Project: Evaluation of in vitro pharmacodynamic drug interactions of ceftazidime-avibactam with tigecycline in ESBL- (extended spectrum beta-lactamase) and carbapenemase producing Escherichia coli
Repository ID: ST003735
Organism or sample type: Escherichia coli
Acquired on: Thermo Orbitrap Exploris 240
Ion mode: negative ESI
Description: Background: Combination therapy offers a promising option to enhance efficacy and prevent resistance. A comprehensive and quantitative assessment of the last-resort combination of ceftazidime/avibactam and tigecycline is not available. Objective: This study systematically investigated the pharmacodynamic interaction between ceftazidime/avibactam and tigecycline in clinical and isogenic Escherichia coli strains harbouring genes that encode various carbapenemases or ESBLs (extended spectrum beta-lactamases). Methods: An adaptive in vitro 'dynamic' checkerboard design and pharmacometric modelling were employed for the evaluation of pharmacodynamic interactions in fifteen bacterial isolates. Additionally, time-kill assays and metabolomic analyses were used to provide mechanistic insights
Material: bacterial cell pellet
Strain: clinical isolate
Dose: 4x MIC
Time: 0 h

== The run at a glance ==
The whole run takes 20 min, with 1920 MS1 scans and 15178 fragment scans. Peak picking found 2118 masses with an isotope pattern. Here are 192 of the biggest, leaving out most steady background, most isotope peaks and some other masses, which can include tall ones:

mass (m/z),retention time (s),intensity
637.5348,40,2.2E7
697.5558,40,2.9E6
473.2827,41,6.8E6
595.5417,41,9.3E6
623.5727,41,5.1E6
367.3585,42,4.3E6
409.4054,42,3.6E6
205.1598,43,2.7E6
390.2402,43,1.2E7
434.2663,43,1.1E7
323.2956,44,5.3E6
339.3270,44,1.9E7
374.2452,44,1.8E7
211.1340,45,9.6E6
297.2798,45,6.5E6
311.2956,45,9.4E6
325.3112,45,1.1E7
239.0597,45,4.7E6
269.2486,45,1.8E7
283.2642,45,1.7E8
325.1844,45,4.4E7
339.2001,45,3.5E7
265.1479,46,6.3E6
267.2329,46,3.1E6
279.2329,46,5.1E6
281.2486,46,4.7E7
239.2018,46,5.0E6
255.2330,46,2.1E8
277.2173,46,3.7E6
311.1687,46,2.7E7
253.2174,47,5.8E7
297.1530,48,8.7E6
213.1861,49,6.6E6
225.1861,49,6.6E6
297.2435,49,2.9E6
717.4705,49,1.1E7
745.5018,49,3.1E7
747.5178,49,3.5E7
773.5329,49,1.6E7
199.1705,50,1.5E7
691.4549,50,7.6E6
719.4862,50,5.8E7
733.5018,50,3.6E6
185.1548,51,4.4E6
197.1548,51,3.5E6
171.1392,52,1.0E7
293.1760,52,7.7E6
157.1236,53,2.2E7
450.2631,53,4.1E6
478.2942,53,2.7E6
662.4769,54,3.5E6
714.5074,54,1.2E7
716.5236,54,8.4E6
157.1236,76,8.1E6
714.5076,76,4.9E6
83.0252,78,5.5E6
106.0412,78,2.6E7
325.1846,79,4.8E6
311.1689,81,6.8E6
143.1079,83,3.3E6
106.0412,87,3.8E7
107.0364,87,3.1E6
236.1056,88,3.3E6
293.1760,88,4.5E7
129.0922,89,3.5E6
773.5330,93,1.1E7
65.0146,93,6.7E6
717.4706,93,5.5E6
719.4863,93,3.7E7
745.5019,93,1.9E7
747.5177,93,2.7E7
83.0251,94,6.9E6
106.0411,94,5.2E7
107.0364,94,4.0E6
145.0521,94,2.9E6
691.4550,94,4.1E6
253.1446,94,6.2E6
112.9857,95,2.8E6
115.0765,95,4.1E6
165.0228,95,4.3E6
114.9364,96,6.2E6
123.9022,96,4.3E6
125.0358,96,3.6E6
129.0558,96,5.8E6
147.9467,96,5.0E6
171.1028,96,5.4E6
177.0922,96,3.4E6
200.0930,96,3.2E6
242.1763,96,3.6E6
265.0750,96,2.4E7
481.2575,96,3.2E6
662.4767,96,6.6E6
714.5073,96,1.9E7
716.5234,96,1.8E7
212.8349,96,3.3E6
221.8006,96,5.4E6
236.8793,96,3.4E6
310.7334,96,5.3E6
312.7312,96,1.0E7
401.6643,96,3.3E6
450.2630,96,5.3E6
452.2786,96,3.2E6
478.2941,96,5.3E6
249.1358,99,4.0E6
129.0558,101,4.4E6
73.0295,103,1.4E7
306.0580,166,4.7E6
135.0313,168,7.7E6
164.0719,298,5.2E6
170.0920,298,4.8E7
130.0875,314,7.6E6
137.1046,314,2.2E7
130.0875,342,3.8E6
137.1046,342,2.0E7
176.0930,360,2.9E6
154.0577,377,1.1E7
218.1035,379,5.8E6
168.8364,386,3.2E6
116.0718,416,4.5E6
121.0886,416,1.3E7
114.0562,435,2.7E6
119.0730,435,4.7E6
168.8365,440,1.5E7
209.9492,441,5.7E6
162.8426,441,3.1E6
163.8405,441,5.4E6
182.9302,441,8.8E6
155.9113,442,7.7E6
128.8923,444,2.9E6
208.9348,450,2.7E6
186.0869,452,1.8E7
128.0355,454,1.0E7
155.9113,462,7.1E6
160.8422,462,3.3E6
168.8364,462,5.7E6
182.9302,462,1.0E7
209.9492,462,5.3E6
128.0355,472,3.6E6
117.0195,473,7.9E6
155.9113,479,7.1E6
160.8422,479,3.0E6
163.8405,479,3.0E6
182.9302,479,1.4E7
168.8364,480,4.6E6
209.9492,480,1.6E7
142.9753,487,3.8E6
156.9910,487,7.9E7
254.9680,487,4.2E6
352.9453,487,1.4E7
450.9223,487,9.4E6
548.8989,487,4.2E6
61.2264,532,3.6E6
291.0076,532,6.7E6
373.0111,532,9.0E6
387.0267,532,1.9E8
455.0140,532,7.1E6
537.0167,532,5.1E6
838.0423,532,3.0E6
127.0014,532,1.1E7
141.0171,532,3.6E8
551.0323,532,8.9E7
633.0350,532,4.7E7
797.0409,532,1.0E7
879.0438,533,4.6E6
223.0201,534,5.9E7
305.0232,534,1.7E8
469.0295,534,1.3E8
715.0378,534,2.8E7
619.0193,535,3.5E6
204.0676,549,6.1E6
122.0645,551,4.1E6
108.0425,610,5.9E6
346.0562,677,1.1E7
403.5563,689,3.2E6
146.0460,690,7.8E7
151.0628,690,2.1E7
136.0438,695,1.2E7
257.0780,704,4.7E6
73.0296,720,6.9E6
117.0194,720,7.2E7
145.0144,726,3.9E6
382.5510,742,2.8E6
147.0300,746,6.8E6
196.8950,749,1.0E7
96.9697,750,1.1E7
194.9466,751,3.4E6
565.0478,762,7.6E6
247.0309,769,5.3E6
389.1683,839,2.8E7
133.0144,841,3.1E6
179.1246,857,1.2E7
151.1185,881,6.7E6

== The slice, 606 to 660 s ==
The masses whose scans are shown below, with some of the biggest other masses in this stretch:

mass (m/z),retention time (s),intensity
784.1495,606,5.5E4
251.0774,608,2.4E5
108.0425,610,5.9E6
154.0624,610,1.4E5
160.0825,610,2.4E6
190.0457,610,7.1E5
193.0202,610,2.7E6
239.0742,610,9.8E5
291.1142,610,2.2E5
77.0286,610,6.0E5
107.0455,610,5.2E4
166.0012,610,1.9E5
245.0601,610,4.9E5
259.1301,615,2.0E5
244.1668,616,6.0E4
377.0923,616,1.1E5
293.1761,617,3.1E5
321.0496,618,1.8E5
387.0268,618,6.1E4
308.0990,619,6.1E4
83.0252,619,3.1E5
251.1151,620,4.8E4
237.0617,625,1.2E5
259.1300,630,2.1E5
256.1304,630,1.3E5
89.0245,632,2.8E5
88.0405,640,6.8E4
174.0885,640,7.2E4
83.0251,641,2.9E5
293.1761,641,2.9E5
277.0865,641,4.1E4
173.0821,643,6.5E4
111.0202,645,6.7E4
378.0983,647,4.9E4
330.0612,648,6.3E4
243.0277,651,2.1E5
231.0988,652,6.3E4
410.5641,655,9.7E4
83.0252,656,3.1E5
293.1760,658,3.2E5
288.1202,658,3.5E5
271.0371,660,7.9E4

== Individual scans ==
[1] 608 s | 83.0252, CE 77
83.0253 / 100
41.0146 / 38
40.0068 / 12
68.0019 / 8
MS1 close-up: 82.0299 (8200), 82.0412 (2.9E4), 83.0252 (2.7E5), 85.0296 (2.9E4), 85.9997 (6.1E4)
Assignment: C3H3N2O-; most likely C3H4N2O as [M-H]-. No structure assigned. Estimated probability 0.99.
Peaks: 83.0253 = C3H3N2O- (precursor) | 68.0019 = C2N2O-•
Chance of each structure for C3H4N2O [M-H]-: N-cyanoacetamide, CC(=O)NC#N (43%) | something else (57%)

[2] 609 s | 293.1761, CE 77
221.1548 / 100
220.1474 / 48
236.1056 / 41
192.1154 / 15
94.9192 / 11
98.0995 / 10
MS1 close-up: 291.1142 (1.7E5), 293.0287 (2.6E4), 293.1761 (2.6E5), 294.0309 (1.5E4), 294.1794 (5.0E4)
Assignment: The ion is best explained as C17H25O4-.
Peaks: 236.1056 = C13H16O4-• | 221.1548 = C14H21O2- (loss of C3H4O2) | 220.1474 = C14H20O2-• | 192.1154 = C12H16O2-•

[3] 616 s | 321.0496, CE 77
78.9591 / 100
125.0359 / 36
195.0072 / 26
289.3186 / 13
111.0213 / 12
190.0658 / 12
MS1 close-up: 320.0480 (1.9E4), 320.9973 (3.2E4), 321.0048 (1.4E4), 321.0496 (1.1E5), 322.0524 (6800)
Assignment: The ion is C10H14N2O8P-. Estimated probability 1.00.
Peaks: 195.0072 = C5H8O6P- | 125.0359 = C5H5N2O2- | 111.0213 = C2H8O3P- | 78.9591 = O3P-

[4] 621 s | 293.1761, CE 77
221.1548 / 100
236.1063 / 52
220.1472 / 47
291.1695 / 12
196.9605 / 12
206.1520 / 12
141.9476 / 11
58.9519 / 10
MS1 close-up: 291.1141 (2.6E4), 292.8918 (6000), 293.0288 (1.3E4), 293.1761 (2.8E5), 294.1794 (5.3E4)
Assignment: Formula only (level 4): C15H22O2, [M+CH3COO]-.
Peaks: 236.1063 = C13H16O4-• | 221.1548 = C14H21O2- (loss of C3H4O2) | 220.1472 = C14H20O2-•

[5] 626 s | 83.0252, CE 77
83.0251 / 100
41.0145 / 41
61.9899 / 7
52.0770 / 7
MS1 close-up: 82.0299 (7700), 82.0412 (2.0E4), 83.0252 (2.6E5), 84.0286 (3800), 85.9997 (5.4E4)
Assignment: The ion is C3H3N2O-. Estimated probability 1.00.

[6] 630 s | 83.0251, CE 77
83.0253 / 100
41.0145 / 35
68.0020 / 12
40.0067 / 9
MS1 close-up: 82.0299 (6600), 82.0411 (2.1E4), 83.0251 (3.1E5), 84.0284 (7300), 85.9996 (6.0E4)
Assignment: C3H3N2O-; most likely C3H4N2O as [M-H]-. No structure assigned. Estimated probability 0.99.
Peaks: 83.0253 = C3H3N2O- (precursor) | 68.0020 = C2N2O-•
Chance of each structure for C3H4N2O [M-H]-: N-cyanoacetamide, CC(=O)NC#N (43%) | something else (57%)

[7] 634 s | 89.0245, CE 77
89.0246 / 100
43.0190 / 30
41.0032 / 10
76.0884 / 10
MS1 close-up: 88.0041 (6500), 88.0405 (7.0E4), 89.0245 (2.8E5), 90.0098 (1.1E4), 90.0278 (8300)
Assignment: The ion is C3H5O3-. Estimated probability 1.00.
Peaks: 89.0246 = C3H5O3- (precursor) | 43.0190 = C2H3O- (loss of CH2O2) | 41.0032 = C2HO- (loss of CH4O2)

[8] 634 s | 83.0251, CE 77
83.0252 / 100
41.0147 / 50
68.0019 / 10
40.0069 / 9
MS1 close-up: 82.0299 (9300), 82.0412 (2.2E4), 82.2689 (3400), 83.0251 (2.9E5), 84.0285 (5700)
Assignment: C3H3N2O-; most likely C3H4N2O as [M-H]-. No structure assigned. Estimated probability 0.99.
Peaks: 83.0252 = C3H3N2O- (precursor) | 68.0019 = C2N2O-•
Chance of each structure for C3H4N2O [M-H]-: N-cyanoacetamide, CC(=O)NC#N (43%) | something else (57%)

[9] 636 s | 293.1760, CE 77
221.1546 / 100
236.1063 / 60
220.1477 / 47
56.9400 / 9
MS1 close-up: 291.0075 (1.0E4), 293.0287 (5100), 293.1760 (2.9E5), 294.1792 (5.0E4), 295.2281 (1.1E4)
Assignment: C17H25O4-; most likely C17H26O4 as [M-H]-. No structure assigned. Estimated probability 0.97.
Peaks: 236.1063 = C13H16O4-• | 221.1546 = C14H21O2- (loss of C3H4O2) | 220.1477 = C14H20O2-•
Chance of each structure for C17H26O4 [M-H]-: CC(C)(C)C1=CC(O)(CCC(=O)O)C=C(C(C)(C)C)C1=O (36%) | CCOC(=O)C1=CC(O)(C(C)(C)C)C(=O)C(C(C)(C)C)=C1 (4%) | (3,5-ditert-butyl-4-hydroxyphenyl) 3-hydroxypropanoate, CC(C)(C)c1cc(OC(=O)CCO)cc(C(C)(C)C)c1O (4%) | something else (56%)

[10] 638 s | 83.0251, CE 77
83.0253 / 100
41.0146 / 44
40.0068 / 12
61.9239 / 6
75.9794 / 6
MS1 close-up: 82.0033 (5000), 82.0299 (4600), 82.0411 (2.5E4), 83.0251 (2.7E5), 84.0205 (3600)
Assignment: The ion is C3H3N2O-. Estimated probability 1.00.
Chance of each structure for C3H4N2O [M-H]-: 1,3-Dihydroimidazol-2-one, O=c1[nH]cc[nH]1 (28%) | 4H-1,3-oxazol-5-imine, N=C1CN=CO1 (5%) | Cyanoacetamide, N#CCC(N)=O (4%) | something else (63%)

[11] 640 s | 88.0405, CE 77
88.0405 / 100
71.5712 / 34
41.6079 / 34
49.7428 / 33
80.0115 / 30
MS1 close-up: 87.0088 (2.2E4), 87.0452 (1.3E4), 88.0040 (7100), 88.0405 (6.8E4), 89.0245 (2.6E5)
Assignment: Best ion formula, uncertain: C3H6NO2-. Possibly formed in the source. Some main peaks are unassigned, so the spectrum may be mixed.

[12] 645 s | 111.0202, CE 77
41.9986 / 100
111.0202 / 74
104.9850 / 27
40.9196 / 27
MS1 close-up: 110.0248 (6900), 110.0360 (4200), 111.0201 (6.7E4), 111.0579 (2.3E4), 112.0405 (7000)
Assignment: The ion is C4H3N2O2-. Estimated probability 1.00.
Peaks: 111.0202 = C4H3N2O2- (precursor) | 41.9986 = CNO- (loss of C3H3NO)

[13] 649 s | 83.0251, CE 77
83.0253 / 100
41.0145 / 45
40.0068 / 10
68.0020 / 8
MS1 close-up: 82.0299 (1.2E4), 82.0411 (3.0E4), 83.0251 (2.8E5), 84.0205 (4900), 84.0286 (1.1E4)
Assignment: C3H3N2O-; most likely C3H4N2O as [M-H]-. No structure assigned. Estimated probability 0.99.
Peaks: 83.0253 = C3H3N2O- (precursor) | 68.0020 = C2N2O-•
Chance of each structure for C3H4N2O [M-H]-: N-cyanoacetamide, CC(=O)NC#N (43%) | something else (57%)

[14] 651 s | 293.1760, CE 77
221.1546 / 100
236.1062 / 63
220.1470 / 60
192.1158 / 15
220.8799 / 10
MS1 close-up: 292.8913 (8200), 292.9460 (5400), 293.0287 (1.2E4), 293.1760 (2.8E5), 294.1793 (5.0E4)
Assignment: The ion is best explained as C17H25O4-.
Peaks: 236.1062 = C13H16O4-• | 221.1546 = C14H21O2- (loss of C3H4O2) | 220.1470 = C14H20O2-• | 192.1158 = C12H16O2-•

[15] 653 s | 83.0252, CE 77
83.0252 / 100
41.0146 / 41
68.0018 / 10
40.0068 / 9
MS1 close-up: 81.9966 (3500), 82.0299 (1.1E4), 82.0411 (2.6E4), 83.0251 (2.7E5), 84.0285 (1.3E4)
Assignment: C3H3N2O-; most likely C3H4N2O as [M-H]-. No structure assigned. Estimated probability 0.99.
Peaks: 83.0252 = C3H3N2O- (precursor) | 68.0018 = C2N2O-•
Chance of each structure for C3H4N2O [M-H]-: N-cyanoacetamide, CC(=O)NC#N (43%) | something else (57%)

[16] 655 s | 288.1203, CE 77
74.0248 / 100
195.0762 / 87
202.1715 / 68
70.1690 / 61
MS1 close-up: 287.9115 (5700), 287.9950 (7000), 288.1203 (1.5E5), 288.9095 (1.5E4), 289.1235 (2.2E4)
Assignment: Best ion formula, uncertain: C11H18N3O6-.

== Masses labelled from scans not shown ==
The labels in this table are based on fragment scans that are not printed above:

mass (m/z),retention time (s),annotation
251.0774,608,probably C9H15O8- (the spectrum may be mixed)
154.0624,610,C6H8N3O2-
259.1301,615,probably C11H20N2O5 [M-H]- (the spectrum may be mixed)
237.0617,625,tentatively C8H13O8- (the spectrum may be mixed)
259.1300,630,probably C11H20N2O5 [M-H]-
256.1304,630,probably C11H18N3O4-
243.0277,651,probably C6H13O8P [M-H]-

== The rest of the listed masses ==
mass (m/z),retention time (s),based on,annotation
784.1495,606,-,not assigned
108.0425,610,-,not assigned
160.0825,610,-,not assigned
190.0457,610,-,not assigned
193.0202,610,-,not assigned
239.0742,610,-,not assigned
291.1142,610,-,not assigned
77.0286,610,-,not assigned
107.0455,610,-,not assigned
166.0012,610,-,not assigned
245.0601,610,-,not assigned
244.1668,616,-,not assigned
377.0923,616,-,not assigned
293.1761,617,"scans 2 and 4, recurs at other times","probably C15H22O2 [M+CH3COO]- (perhaps background, or a peak's tail)"
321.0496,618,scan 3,C10H14N2O8P-
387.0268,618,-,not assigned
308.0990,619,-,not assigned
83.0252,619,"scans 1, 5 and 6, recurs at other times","probably C3H4N2O [M-H]- (perhaps background, or a peak's tail)"
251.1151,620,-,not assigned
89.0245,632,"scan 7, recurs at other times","C3H5O3- (perhaps background, or a peak's tail)"
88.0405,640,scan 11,tentatively C3H6NO2- (the spectrum may be mixed)
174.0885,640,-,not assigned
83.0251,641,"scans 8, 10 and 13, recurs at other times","probably C3H4N2O [M-H]- (perhaps background, or a peak's tail)"
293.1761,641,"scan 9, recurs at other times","probably C17H26O4 [M-H]- (perhaps background, or a peak's tail)"
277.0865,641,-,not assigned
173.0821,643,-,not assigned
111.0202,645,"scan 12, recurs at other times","C4H3N2O2- (perhaps background, or a peak's tail)"
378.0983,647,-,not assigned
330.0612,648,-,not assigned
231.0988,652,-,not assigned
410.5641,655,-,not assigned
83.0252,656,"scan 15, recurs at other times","probably C3H4N2O [M-H]- (perhaps background, or a peak's tail)"
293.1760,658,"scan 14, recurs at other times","C17H25O4- (perhaps background, or a peak's tail)"
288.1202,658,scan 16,tentatively C11H18N3O6-
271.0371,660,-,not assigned